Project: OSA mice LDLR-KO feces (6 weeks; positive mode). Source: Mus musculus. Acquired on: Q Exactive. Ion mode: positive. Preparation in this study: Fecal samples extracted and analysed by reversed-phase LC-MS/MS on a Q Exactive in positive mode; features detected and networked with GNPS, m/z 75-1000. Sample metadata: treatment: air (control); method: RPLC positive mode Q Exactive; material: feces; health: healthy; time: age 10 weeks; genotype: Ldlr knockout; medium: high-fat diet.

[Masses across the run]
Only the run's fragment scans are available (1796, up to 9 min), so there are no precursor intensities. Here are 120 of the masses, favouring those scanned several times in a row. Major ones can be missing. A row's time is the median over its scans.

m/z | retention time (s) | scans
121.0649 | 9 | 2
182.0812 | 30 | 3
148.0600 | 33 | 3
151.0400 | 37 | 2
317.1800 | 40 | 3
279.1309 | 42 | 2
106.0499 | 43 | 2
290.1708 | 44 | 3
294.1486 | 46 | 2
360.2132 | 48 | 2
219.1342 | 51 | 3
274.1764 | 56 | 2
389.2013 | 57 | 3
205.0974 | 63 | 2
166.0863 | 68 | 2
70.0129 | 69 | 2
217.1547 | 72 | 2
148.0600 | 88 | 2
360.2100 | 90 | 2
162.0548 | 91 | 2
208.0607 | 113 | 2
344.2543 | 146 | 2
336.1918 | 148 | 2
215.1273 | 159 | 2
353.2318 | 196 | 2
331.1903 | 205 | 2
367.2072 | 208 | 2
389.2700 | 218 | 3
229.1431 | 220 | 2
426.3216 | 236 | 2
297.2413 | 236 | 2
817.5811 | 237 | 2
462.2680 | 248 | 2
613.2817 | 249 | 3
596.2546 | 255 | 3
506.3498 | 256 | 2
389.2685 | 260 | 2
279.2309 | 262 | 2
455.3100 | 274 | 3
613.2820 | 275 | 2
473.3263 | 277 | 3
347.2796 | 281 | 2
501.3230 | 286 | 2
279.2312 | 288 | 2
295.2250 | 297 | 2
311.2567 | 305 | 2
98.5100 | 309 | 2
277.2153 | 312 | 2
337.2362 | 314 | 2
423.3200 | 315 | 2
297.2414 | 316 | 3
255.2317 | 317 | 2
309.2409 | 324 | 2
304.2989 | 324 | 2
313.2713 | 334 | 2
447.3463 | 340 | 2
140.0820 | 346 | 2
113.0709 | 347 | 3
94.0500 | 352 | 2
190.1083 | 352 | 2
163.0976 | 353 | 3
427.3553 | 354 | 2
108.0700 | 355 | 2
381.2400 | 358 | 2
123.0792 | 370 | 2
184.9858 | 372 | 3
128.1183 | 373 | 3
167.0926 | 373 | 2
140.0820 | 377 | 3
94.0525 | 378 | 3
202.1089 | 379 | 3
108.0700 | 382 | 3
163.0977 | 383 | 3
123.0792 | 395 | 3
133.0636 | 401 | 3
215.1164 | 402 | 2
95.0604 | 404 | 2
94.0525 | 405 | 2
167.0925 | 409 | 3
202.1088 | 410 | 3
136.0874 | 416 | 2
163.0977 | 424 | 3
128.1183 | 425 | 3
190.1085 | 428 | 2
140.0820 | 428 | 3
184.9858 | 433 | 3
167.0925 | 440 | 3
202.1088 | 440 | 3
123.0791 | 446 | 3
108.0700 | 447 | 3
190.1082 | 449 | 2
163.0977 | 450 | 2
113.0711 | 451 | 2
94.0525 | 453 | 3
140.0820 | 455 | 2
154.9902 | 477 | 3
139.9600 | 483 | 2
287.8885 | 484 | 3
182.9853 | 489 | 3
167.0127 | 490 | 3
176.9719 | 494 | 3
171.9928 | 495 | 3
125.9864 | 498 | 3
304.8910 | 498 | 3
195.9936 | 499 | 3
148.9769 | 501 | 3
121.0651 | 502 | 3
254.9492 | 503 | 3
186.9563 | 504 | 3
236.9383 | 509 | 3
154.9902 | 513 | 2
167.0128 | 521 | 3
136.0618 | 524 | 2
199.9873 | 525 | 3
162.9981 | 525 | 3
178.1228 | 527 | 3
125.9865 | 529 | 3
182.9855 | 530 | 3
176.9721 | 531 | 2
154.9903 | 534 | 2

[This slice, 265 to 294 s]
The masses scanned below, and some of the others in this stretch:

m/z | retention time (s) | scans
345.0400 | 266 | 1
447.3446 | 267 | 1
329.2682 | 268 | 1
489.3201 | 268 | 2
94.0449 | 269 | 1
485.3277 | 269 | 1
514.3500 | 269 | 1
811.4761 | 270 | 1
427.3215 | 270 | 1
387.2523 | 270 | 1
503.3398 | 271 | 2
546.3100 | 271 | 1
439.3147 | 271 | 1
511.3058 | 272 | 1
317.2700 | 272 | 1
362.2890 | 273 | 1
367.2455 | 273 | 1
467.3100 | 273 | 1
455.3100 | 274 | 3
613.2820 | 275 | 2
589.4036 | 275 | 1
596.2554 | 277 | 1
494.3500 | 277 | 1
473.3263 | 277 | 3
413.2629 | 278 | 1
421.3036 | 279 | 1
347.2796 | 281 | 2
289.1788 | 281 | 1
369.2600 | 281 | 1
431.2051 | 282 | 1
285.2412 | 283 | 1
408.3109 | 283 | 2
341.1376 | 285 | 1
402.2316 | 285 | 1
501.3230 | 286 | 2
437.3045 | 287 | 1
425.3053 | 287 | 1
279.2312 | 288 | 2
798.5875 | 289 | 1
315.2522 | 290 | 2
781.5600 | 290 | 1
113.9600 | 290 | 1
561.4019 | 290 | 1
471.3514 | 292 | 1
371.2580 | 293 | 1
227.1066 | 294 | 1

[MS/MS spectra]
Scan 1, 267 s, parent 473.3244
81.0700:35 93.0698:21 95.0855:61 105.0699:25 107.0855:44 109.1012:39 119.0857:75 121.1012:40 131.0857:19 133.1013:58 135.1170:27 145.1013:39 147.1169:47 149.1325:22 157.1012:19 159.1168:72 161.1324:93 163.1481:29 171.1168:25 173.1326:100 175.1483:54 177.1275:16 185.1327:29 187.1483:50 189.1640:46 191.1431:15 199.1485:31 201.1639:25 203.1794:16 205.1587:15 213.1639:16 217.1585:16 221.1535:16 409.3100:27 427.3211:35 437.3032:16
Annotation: Ion C29H45O5+, likely [M+H]+ of C29H44O5; structure open. A better scan would help confirm this. (p = 0.80).
Peak formulas, by exact mass: 81.0700 C6H9+ | 93.0698 C7H9+ | 95.0855 C7H11+ | 105.0699 C8H9+ | 107.0855 C8H11+ | 109.1012 C8H13+ | 119.0857 C9H11+ | 121.1012 C9H13+ | 131.0857 C10H11+ | 133.1013 C10H13+ | 135.1170 C10H15+ | 145.1013 C11H13+ | 147.1169 C11H15+ | 149.1325 C11H17+ | 157.1012 C12H13+ | 159.1168 C12H15+ | 161.1324 C12H17+ | 163.1481 C12H19+ | 171.1168 C13H15+ | 173.1326 C13H17+ | 175.1483 C13H19+ | 177.1275 C12H17O+ | 185.1327 C14H17+ | 187.1483 C14H19+ | 189.1640 C14H21+ | 191.1431 C13H19O+ | 199.1485 C15H19+ | 201.1639 C15H21+ | 203.1794 C15H23+ | 205.1587 C14H21O+ | 213.1639 C16H21+ | 217.1585 C15H21O+ | 221.1535 C14H21O2+ | 409.3100 C28H41O2+ | 427.3211 C28H43O3+ | 437.3032 C29H41O3+

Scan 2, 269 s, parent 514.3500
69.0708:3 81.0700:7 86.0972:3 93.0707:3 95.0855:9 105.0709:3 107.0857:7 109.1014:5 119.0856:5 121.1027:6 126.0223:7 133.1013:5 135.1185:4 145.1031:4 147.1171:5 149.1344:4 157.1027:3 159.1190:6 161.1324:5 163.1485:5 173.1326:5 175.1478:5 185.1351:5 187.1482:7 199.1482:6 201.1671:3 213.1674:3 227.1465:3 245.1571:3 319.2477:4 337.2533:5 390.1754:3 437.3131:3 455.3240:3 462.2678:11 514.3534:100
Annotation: Ion formula probably C31H48NO5+. (p = 0.88).
Peak formulas, by exact mass: 69.0708 C5H9+ | 81.0700 C6H9+ | 86.0972 C5H12N+ | 93.0707 C7H9+ | 95.0855 C7H11+ | 105.0709 C8H9+ | 107.0857 C8H11+ | 109.1014 C8H13+ | 119.0856 C9H11+ | 133.1013 C10H13+ | 147.1171 C11H15+ | 161.1324 C12H17+ | 163.1485 C12H19+ | 173.1326 C13H17+ | 175.1478 C13H19+ | 187.1482 C14H19+ | 199.1482 C15H19+ | 319.2477 C17H35O5+ | 337.2533 C24H33O+ | 514.3534 C31H48NO5+ precursor

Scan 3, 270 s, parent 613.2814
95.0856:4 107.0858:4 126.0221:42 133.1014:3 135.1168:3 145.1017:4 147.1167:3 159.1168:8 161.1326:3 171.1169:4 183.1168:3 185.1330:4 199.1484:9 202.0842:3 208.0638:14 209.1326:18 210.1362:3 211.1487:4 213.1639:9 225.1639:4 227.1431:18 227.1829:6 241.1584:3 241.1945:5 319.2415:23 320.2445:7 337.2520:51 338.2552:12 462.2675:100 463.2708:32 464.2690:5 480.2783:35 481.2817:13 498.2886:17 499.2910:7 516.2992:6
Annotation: [M+NH4]+ of C26H45NO10S2; a weak lead is 3-Sulfocholyltaurine, CC(CCC(=O)NCCS(=O)(=O)O)C1CCC2C3C(O)CC4CC(OS(=O)(=O)O)CCC4(C)C3CC(O)C12C or something close to it. (p = 0.52). Likely class: Steroids and steroid derivatives.
Peak formulas, by exact mass: 107.0858 C8H11+ | 126.0221 C2H8NO3S+ | 159.1168 C12H15+ | 185.1330 C14H17+ | 199.1484 C15H19+ | 208.0638 C7H14NO4S+ | 211.1487 C16H19+ | 213.1639 C16H21+ | 227.1431 C16H19O+ | 227.1829 C14H27S+ | 241.1945 C18H25+ | 498.2886 C23H48NO6S2+ | 516.2992 C26H46NO7S+
Chance of each structure for C26H45NO10S2 [M+NH4]+: 3-Sulfocholyltaurine, CC(CCC(=O)NCCS(=O)(=O)O)C1CCC2C3C(O)CC4CC(OS(=O)(=O)O)CCC4(C)C3CC(O)C12C 28% | CC(CCC(=O)NCCS(=O)(=O)O)C1CCC2C3C(OS(=O)(=O)O)CC4CC(O)CCC4(C)C3CC(O)C12C 14% | CC(CCC(=O)NCCS(=O)(=O)O)C1CCC2C3C(O)CC4CC(O)CCC4(C)C3CC(OS(=O)(=O)O)C12C (in silico) 3% | something else 55%

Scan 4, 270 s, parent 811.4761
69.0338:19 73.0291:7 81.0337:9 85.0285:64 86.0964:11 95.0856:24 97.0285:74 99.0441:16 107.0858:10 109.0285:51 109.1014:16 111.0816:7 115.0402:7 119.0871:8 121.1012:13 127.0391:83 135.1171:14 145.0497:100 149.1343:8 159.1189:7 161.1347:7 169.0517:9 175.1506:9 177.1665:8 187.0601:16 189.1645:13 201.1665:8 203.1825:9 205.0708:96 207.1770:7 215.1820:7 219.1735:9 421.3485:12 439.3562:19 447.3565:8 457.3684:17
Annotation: By mass alone: 135.1171 C10H15+, 121.1012 C9H13+, 111.0816 C7H11O+, 109.1014 C8H13+, 107.0858 C8H11+, 95.0856 C7H11+, 86.0964 C5H12N+, 85.0285 C4H5O2+, 73.0291 C3H5O2+.

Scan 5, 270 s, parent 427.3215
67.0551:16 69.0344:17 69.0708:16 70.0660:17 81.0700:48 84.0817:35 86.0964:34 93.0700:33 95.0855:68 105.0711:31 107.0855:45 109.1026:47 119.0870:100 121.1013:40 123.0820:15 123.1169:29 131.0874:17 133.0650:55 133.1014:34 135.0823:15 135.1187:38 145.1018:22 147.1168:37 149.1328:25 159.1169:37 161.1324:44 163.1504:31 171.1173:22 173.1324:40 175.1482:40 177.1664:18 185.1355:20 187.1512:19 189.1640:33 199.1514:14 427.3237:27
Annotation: By mass alone: 173.1324 C13H17+, 171.1173 C13H15+, 161.1324 C12H17+, 159.1169 C12H15+, 149.1328 C11H17+, 147.1168 C11H15+, 145.1018 C11H13+, 133.1014 C10H13+, 123.1169 C9H15+, 121.1013 C9H13+, 109.1026 C8H13+, 107.0855 C8H11+, 105.0711 C8H9+, 95.0855 C7H11+, 93.0700 C7H9+, 86.0964 C5H12N+, 84.0817 C5H10N+, 81.0700 C6H9+, 70.0660 C4H8N+, 69.0708 C5H9+, 69.0344 C4H5O+, 67.0551 C5H7+. Commonly read as 86.0964 (leucine or isoleucine immonium), 84.0817 (lysine or pipecolate immonium), 70.0660 (proline immonium), though other structures fit.

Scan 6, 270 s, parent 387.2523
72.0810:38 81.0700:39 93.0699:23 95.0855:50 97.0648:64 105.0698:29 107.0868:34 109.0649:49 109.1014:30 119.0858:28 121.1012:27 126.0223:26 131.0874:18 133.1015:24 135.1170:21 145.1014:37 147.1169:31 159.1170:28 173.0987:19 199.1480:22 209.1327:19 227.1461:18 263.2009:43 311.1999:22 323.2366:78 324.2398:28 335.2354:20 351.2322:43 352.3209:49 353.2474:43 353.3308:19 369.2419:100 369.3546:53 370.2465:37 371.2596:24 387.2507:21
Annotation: Ion C24H35O4+, likely [M+H]+ of C24H34O4; structure open. (p = 0.87). Likely class: Steroids and steroid derivatives.
Peak formulas, by exact mass: 81.0700 C6H9+ | 93.0699 C7H9+ | 95.0855 C7H11+ | 97.0648 C6H9O+ | 105.0698 C8H9+ | 107.0868 C8H11+ | 109.0649 C7H9O+ | 109.1014 C8H13+ | 119.0858 C9H11+ | 121.1012 C9H13+ | 133.1015 C10H13+ | 135.1170 C10H15+ | 145.1014 C11H13+ | 147.1169 C11H15+ | 159.1170 C12H15+ | 199.1480 C15H19+ | 209.1327 C16H17+ | 263.2009 C17H27O2+ | 311.1999 C21H27O2+ | 323.2366 C23H31O+ | 351.2322 C24H31O2+ | 369.2419 C24H33O3+ | 387.2507 C24H35O4+ precursor
Chance of each structure for C24H34O4 [M+H]+: 3,12-Dioxochol-4-en-24-oic Acid, CC(CCC(=O)O)C1CCC2C3CCC4=CC(=O)CCC4(C)C3CC(=O)C12C 41% | something else 59%

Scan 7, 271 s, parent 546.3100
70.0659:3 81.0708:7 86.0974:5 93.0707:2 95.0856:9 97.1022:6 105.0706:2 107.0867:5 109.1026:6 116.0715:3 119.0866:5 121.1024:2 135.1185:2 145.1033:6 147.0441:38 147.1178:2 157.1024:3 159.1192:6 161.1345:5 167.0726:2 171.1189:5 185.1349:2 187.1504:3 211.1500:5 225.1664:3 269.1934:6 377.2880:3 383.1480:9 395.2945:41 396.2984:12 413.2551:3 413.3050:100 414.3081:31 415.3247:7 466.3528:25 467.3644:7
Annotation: Ion formula probably C27H48NO8S+. A better scan would help confirm this.

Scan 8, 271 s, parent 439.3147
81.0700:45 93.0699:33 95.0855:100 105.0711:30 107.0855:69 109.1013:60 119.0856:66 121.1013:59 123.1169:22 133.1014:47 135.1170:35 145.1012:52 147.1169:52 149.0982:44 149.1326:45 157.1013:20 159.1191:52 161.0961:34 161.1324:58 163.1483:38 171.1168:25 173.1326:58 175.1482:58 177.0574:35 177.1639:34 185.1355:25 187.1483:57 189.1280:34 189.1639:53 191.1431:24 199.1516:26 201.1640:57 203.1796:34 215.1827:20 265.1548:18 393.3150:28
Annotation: Ion formula probably C27H44NaO3+. This ion alone may not settle the call. (p = 0.79).
Peak formulas, by exact mass: 81.0700 C6H9+ | 93.0699 C7H9+ | 95.0855 C7H11+ | 105.0711 C8H9+ | 107.0855 C8H11+ | 109.1013 C8H13+ | 119.0856 C9H11+ | 121.1013 C9H13+ | 123.1169 C9H15+ | 133.1014 C10H13+ | 135.1170 C10H15+ | 145.1012 C11H13+ | 147.1169 C11H15+ | 149.1326 C11H17+ | 157.1013 C12H13+ | 161.0961 C11H13O+ | 161.1324 C12H17+ | 163.1483 C12H19+ | 171.1168 C13H15+ | 173.1326 C13H17+ | 175.1482 C13H19+ | 177.1639 C13H21+ | 187.1483 C14H19+ | 189.1280 C13H17O+ | 189.1639 C14H21+ | 191.1431 C13H19O+ | 201.1640 C15H21+ | 203.1796 C15H23+ | 265.1548 C17H22NaO+ | 393.3150 C26H42NaO+

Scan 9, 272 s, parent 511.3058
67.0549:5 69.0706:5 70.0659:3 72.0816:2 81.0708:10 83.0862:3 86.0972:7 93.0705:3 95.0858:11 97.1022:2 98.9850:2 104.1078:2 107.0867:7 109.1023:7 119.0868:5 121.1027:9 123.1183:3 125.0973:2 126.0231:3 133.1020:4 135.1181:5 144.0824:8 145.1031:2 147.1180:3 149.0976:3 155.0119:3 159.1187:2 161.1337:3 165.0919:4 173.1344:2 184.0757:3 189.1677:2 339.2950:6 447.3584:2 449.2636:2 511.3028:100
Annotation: By mass alone: 161.1337 C12H17+, 147.1180 C11H15+, 135.1181 C10H15+, 133.1020 C10H13+, 125.0973 C8H13O+, 119.0868 C9H11+, 109.1023 C8H13+, 107.0867 C8H11+, 104.1078 C5H14NO+, 97.1022 C7H13+, 95.0858 C7H11+, 93.0705 C7H9+, 86.0972 C5H12N+, 83.0862 C6H11+, 81.0708 C6H9+, 72.0816 C4H10N+, 70.0659 C4H8N+, 69.0706 C5H9+, 67.0549 C5H7+. Commonly read as 104.1078 (choline), 70.0659 (proline immonium), though other structures fit.

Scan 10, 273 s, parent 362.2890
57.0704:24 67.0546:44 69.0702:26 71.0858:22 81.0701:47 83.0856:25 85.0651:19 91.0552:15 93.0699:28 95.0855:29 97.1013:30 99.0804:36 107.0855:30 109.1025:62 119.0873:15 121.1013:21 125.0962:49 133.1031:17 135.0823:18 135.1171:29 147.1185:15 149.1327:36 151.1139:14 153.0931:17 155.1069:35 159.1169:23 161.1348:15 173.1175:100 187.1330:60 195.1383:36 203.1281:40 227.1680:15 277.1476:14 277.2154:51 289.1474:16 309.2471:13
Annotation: Ion C19H40NO5+, likely [M+NH4]+ of C19H36O5; structure open. (p = 0.97). Likely class: Fatty Acyls.
Peak formulas, by exact mass: 57.0704 C4H9+ | 67.0546 C5H7+ | 69.0702 C5H9+ | 71.0858 C5H11+ | 81.0701 C6H9+ | 83.0856 C6H11+ | 85.0651 C5H9O+ | 91.0552 C7H7+ | 93.0699 C7H9+ | 95.0855 C7H11+ | 97.1013 C7H13+ | 99.0804 C6H11O+ | 107.0855 C8H11+ | 109.1025 C8H13+ | 121.1013 C9H13+ | 125.0962 C8H13O+ | 135.1171 C10H15+ | 149.1327 C11H17+ | 155.1069 C9H15O2+ | 159.1169 C12H15+ | 173.1175 C9H17O3+ | 187.1330 C10H19O3+ | 195.1383 C12H19O2+ | 203.1281 C10H19O4+ | 277.2154 C18H29O2+

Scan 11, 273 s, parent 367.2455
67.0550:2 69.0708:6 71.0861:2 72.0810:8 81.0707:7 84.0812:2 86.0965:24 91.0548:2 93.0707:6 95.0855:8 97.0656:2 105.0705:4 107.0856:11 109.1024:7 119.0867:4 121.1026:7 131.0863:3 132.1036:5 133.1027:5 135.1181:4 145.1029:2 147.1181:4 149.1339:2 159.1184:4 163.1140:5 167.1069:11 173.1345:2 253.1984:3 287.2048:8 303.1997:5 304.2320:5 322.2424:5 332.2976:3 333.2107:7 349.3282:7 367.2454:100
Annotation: Appears at about the same time as scan 10, and together they fit one molecule, C19H36O5, as [M+NH4]+ there and [M+Na]+ here. From this scan alone: By mass alone: 149.1339 C11H17+, 147.1181 C11H15+, 135.1181 C10H15+, 131.0863 C10H11+, 119.0867 C9H11+, 109.1024 C8H13+, 107.0856 C8H11+, 105.0705 C8H9+, 97.0656 C6H9O+, 95.0855 C7H11+, 93.0707 C7H9+, 91.0548 C7H7+, 86.0965 C5H12N+, 84.0812 C5H10N+, 81.0707 C6H9+, 72.0810 C4H10N+, 71.0861 C5H11+, 69.0708 C5H9+, 67.0550 C5H7+. Commonly read as 86.0965 (leucine or isoleucine immonium), though other structures fit.

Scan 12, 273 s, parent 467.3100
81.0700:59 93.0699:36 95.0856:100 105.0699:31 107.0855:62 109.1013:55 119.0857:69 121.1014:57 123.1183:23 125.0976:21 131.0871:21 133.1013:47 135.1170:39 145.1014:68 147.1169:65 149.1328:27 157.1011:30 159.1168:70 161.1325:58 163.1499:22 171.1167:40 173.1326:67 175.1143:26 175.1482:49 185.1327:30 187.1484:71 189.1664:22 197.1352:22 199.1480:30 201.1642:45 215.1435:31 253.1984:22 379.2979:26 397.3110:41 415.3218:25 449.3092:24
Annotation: By mass alone: 173.1326 C13H17+, 161.1325 C12H17+, 159.1168 C12H15+, 157.1011 C12H13+, 149.1328 C11H17+, 147.1169 C11H15+, 145.1014 C11H13+, 135.1170 C10H15+, 133.1013 C10H13+, 121.1014 C9H13+, 119.0857 C9H11+, 109.1013 C8H13+, 107.0855 C8H11+, 105.0699 C8H9+, 95.0856 C7H11+, 93.0699 C7H9+, 81.0700 C6H9+. Ranked ion formulas (unconfirmed): C23H48O7P+ 0.18.

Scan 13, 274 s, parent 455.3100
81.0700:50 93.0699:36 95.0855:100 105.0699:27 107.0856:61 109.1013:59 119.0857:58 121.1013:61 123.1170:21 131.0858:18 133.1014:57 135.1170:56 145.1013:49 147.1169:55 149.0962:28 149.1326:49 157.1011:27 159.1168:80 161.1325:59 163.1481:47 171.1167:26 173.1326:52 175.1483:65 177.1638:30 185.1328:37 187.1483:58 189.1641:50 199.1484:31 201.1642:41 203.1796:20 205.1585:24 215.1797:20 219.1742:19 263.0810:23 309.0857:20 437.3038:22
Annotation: Ion formula probably C27H44NaO4+. This ion alone may not settle the call. (p = 0.86).
Peak formulas, by exact mass: 81.0700 C6H9+ | 93.0699 C7H9+ | 95.0855 C7H11+ | 105.0699 C8H9+ | 107.0856 C8H11+ | 109.1013 C8H13+ | 119.0857 C9H11+ | 121.1013 C9H13+ | 123.1170 C9H15+ | 131.0858 C10H11+ | 133.1014 C10H13+ | 135.1170 C10H15+ | 145.1013 C11H13+ | 147.1169 C11H15+ | 149.0962 C10H13O+ | 149.1326 C11H17+ | 157.1011 C12H13+ | 159.1168 C12H15+ | 161.1325 C12H17+ | 163.1481 C12H19+ | 171.1167 C13H15+ | 173.1326 C13H17+ | 175.1483 C13H19+ | 177.1638 C13H21+ | 185.1328 C14H17+ | 187.1483 C14H19+ | 189.1641 C14H21+ | 199.1484 C15H19+ | 201.1642 C15H21+ | 203.1796 C15H23+ | 205.1585 C14H21O+ | 215.1797 C16H23+ | 219.1742 C15H23O+ | 437.3038 C27H42NaO3+

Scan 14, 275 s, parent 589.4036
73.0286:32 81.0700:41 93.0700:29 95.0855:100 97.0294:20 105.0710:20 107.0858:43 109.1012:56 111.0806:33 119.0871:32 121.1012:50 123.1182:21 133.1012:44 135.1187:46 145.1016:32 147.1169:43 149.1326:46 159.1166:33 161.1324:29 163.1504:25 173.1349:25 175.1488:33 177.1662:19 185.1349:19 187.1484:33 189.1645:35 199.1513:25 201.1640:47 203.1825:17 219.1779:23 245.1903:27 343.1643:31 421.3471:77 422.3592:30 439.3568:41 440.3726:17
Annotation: By mass alone: 161.1324 C12H17+, 159.1166 C12H15+, 149.1326 C11H17+, 147.1169 C11H15+, 145.1016 C11H13+, 133.1012 C10H13+, 123.1182 C9H15+, 121.1012 C9H13+, 109.1012 C8H13+, 107.0858 C8H11+, 105.0710 C8H9+, 97.0294 C5H5O2+, 95.0855 C7H11+, 93.0700 C7H9+, 81.0700 C6H9+, 73.0286 C3H5O2+.

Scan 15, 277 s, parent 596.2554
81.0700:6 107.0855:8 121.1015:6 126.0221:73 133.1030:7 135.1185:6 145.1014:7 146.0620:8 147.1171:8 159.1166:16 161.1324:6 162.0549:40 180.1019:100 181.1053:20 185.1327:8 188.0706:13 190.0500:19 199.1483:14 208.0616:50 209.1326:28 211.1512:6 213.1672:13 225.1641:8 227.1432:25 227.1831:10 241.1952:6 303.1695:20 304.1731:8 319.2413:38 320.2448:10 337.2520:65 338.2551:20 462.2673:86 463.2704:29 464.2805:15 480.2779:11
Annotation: Appears at about the same time as scan 3, and the two masses fit one molecule, C26H45NO10S2, as [M+NH4]+ there and [M+H]+ here. [M+H]+ of C26H45NO10S2; a weak lead is 3-Sulfocholyltaurine, CC(CCC(=O)NCCS(=O)(=O)O)C1CCC2C3C(O)CC4CC(OS(=O)(=O)O)CCC4(C)C3CC(O)C12C or something close to it. (p = 0.52). Likely class: Steroids and steroid derivatives.
Peak formulas, by exact mass: 81.0700 C6H9+ | 107.0855 C8H11+ | 121.1015 C9H13+ | 126.0221 C2H8NO3S+ | 145.1014 C11H13+ | 147.1171 C11H15+ | 159.1166 C12H15+ | 161.1324 C12H17+ | 162.0549 C9H8NO2+ | 180.1019 C10H14NO2+ | 185.1327 C14H17+ | 188.0706 C11H10NO2+ | 190.0500 C10H8NO3+ | 199.1483 C15H19+ | 208.0616 C10H10NO4+ | 209.1326 C16H17+ | 211.1512 C13H23S+ | 213.1672 C13H25S+ | 225.1641 C17H21+ | 227.1432 C16H19O+ | 227.1831 C14H27S+ | 241.1952 C18H25+ | 319.2413 C24H31+ | 337.2520 C24H33O+
Chance of each structure for C26H45NO10S2 [M+H]+: 3-Sulfocholyltaurine, CC(CCC(=O)NCCS(=O)(=O)O)C1CCC2C3C(O)CC4CC(OS(=O)(=O)O)CCC4(C)C3CC(O)C12C 17% | CC(CCC(=O)NCCS(=O)(=O)O)C1CCC2C3C(OS(=O)(=O)O)CC4CC(O)CCC4(C)C3CC(O)C12C 9% | CC(CCC(=O)NCCS(=O)(=O)O)C1CCC2C3C(OS(=O)(=O)O)C(O)C4CC(O)CCC4(C)C3CCC12C 5% | something else 69%

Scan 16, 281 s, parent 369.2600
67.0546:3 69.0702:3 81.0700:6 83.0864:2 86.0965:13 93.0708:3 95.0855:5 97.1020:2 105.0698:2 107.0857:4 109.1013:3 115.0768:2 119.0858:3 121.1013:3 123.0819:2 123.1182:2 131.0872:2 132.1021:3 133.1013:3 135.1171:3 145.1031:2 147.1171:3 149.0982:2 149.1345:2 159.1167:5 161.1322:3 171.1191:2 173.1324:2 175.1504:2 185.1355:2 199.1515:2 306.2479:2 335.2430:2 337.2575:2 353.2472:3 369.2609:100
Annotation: By mass alone: 173.1324 C13H17+, 159.1167 C12H15+, 147.1171 C11H15+, 135.1171 C10H15+, 133.1013 C10H13+, 123.1182 C9H15+, 121.1013 C9H13+, 119.0858 C9H11+, 115.0768 C6H11O2+, 109.1013 C8H13+, 107.0857 C8H11+, 105.0698 C8H9+, 97.1020 C7H13+, 95.0855 C7H11+, 93.0708 C7H9+, 86.0965 C5H12N+, 83.0864 C6H11+, 81.0700 C6H9+, 69.0702 C5H9+, 67.0546 C5H7+. Commonly read as 86.0965 (leucine or isoleucine immonium), though other structures fit.

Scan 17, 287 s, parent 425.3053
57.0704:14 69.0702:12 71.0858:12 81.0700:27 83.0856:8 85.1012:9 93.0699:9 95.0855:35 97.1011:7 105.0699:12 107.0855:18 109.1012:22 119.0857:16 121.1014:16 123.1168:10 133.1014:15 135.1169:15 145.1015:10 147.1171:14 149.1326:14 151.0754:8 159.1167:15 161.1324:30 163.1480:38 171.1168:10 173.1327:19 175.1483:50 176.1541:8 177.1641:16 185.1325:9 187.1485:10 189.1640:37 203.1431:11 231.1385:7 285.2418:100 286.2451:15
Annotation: Ranked ion formulas (unconfirmed): C28H41O3+ 0.71. Assuming C28H41O3+: fragment formulas: 285.2418 C17H33O3+, 231.1385 C15H19O2+, 203.1431 C14H19O+, 189.1640 C14H21+, 187.1485 C14H19+, 185.1325 C14H17+, 177.1641 C13H21+, 175.1483 C13H19+, 173.1327 C13H17+, 171.1168 C13H15+, 163.1480 C12H19+, 161.1324 C12H17+, 159.1167 C12H15+, 151.0754 C9H11O2+, 149.1326 C11H17+, 147.1171 C11H15+, 145.1015 C11H13+, 135.1169 C10H15+, 133.1014 C10H13+, 123.1168 C9H15+, 121.1014 C9H13+, 119.0857 C9H11+, 109.1012 C8H13+, 107.0855 C8H11+, 105.0699 C8H9+, 97.1011 C7H13+, 95.0855 C7H11+, 93.0699 C7H9+, 85.1012 C6H13+, 83.0856 C6H11+, 81.0700 C6H9+, 71.0858 C5H11+, 69.0702 C5H9+, 57.0704 C4H9+. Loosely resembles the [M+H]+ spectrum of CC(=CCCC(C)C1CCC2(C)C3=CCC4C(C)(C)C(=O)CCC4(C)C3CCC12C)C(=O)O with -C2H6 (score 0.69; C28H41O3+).

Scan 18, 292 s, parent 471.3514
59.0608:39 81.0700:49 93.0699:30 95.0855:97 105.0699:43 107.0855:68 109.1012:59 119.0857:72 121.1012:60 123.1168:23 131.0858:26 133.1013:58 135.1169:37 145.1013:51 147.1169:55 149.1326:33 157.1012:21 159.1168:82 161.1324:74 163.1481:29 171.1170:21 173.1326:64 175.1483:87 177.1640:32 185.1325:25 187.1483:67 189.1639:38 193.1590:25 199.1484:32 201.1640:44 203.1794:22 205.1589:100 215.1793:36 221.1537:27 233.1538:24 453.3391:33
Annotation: Precursor loses H2O to 453.3391. By mass alone: 173.1326 C13H17+, 171.1170 C13H15+, 163.1481 C12H19+, 161.1324 C12H17+, 159.1168 C12H15+, 157.1012 C12H13+, 149.1326 C11H17+, 147.1169 C11H15+, 145.1013 C11H13+, 135.1169 C10H15+, 133.1013 C10H13+, 131.0858 C10H11+, 123.1168 C9H15+, 121.1012 C9H13+, 119.0857 C9H11+, 109.1012 C8H13+, 107.0855 C8H11+, 105.0699 C8H9+, 95.0855 C7H11+, 93.0699 C7H9+, 81.0700 C6H9+, 59.0608 C2H7N2+. Ranked ion formulas (unconfirmed): C24H47N4O5+ 0.13.

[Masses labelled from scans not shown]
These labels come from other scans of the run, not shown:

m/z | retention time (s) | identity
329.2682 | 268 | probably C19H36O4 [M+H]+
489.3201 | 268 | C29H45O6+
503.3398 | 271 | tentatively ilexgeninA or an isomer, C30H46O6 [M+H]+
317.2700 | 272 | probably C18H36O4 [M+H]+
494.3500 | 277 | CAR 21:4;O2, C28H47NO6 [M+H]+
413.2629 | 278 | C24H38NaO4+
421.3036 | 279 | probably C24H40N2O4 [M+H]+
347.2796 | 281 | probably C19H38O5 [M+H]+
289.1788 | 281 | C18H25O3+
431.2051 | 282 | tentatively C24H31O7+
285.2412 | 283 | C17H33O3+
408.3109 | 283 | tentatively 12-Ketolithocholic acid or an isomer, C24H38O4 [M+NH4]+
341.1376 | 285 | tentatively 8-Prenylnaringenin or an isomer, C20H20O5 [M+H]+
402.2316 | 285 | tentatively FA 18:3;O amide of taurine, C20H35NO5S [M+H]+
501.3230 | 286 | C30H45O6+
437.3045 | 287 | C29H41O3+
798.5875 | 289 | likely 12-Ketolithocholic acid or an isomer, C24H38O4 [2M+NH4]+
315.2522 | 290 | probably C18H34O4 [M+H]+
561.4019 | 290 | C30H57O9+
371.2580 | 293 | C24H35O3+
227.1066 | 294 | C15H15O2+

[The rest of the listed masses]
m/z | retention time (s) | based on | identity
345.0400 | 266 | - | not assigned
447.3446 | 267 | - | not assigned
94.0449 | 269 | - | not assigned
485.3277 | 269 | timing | probably [M+H-H2O]+ of the molecule that gives 503.3398 (tentatively ilexgeninA or an isomer)
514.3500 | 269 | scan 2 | tentatively C31H48NO5+
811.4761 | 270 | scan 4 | not assigned
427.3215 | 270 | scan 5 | not assigned
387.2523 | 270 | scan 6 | probably C24H34O4 [M+H]+
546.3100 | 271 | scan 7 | tentatively C27H48NO8S+
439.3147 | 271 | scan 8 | tentatively C27H44NaO3+
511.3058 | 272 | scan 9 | not assigned
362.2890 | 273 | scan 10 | probably C19H36O5 [M+NH4]+
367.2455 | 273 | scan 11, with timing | probably [M+Na]+ of the molecule that gives 362.2890 (C19H36O5)
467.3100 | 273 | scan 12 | not assigned
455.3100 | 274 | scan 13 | tentatively C27H44NaO4+
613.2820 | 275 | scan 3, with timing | probably [M+NH4]+ of the molecule that gives 596.2554 (tentatively 3-Sulfocholyltaurine or an isomer)
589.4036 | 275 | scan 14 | not assigned
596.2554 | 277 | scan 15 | tentatively 3-Sulfocholyltaurine or an isomer, C26H45NO10S2 [M+H]+
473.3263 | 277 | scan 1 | probably C29H44O5 [M+H]+
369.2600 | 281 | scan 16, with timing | probably [M+Na]+ of the molecule that gives 347.2796 (C19H38O5)
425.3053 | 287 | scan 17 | not assigned
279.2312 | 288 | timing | probably [M+H-2H2O]+ of the molecule that gives 315.2522 (C18H34O4)
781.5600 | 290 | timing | probably [2M+H]+ of the molecule that gives 798.5875 (likely 12-Ketolithocholic acid or an isomer)
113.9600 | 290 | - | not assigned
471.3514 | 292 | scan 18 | not assigned

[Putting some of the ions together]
- At 271 s, 2 masses probably come from one molecule, tentatively ilexgeninA or an isomer (C30H46O6): 503.3398 [M+H]+ and 485.3277 [M+H-H2O]+.
- At 273 s, 2 masses probably come from one molecule, C19H36O5: 362.2890 [M+NH4]+ and 367.2455 [M+Na]+.
- At 277 s, 2 masses probably come from one molecule, tentatively 3-Sulfocholyltaurine or an isomer (C26H45NO10S2): 596.2554 [M+H]+ and 613.2820 [M+NH4]+.
- At 281 s, 2 masses probably come from one molecule, C19H38O5: 347.2796 [M+H]+ and 369.2600 [M+Na]+.
- At 289 s, 2 masses probably come from one molecule, likely 12-Ketolithocholic acid or an isomer (C24H38O4): 798.5875 [2M+NH4]+ and 781.5600 [2M+H]+.
- At 290 s, 2 masses probably come from one molecule, C18H34O4: 315.2522 [M+H]+ and 279.2312 [M+H-2H2O]+.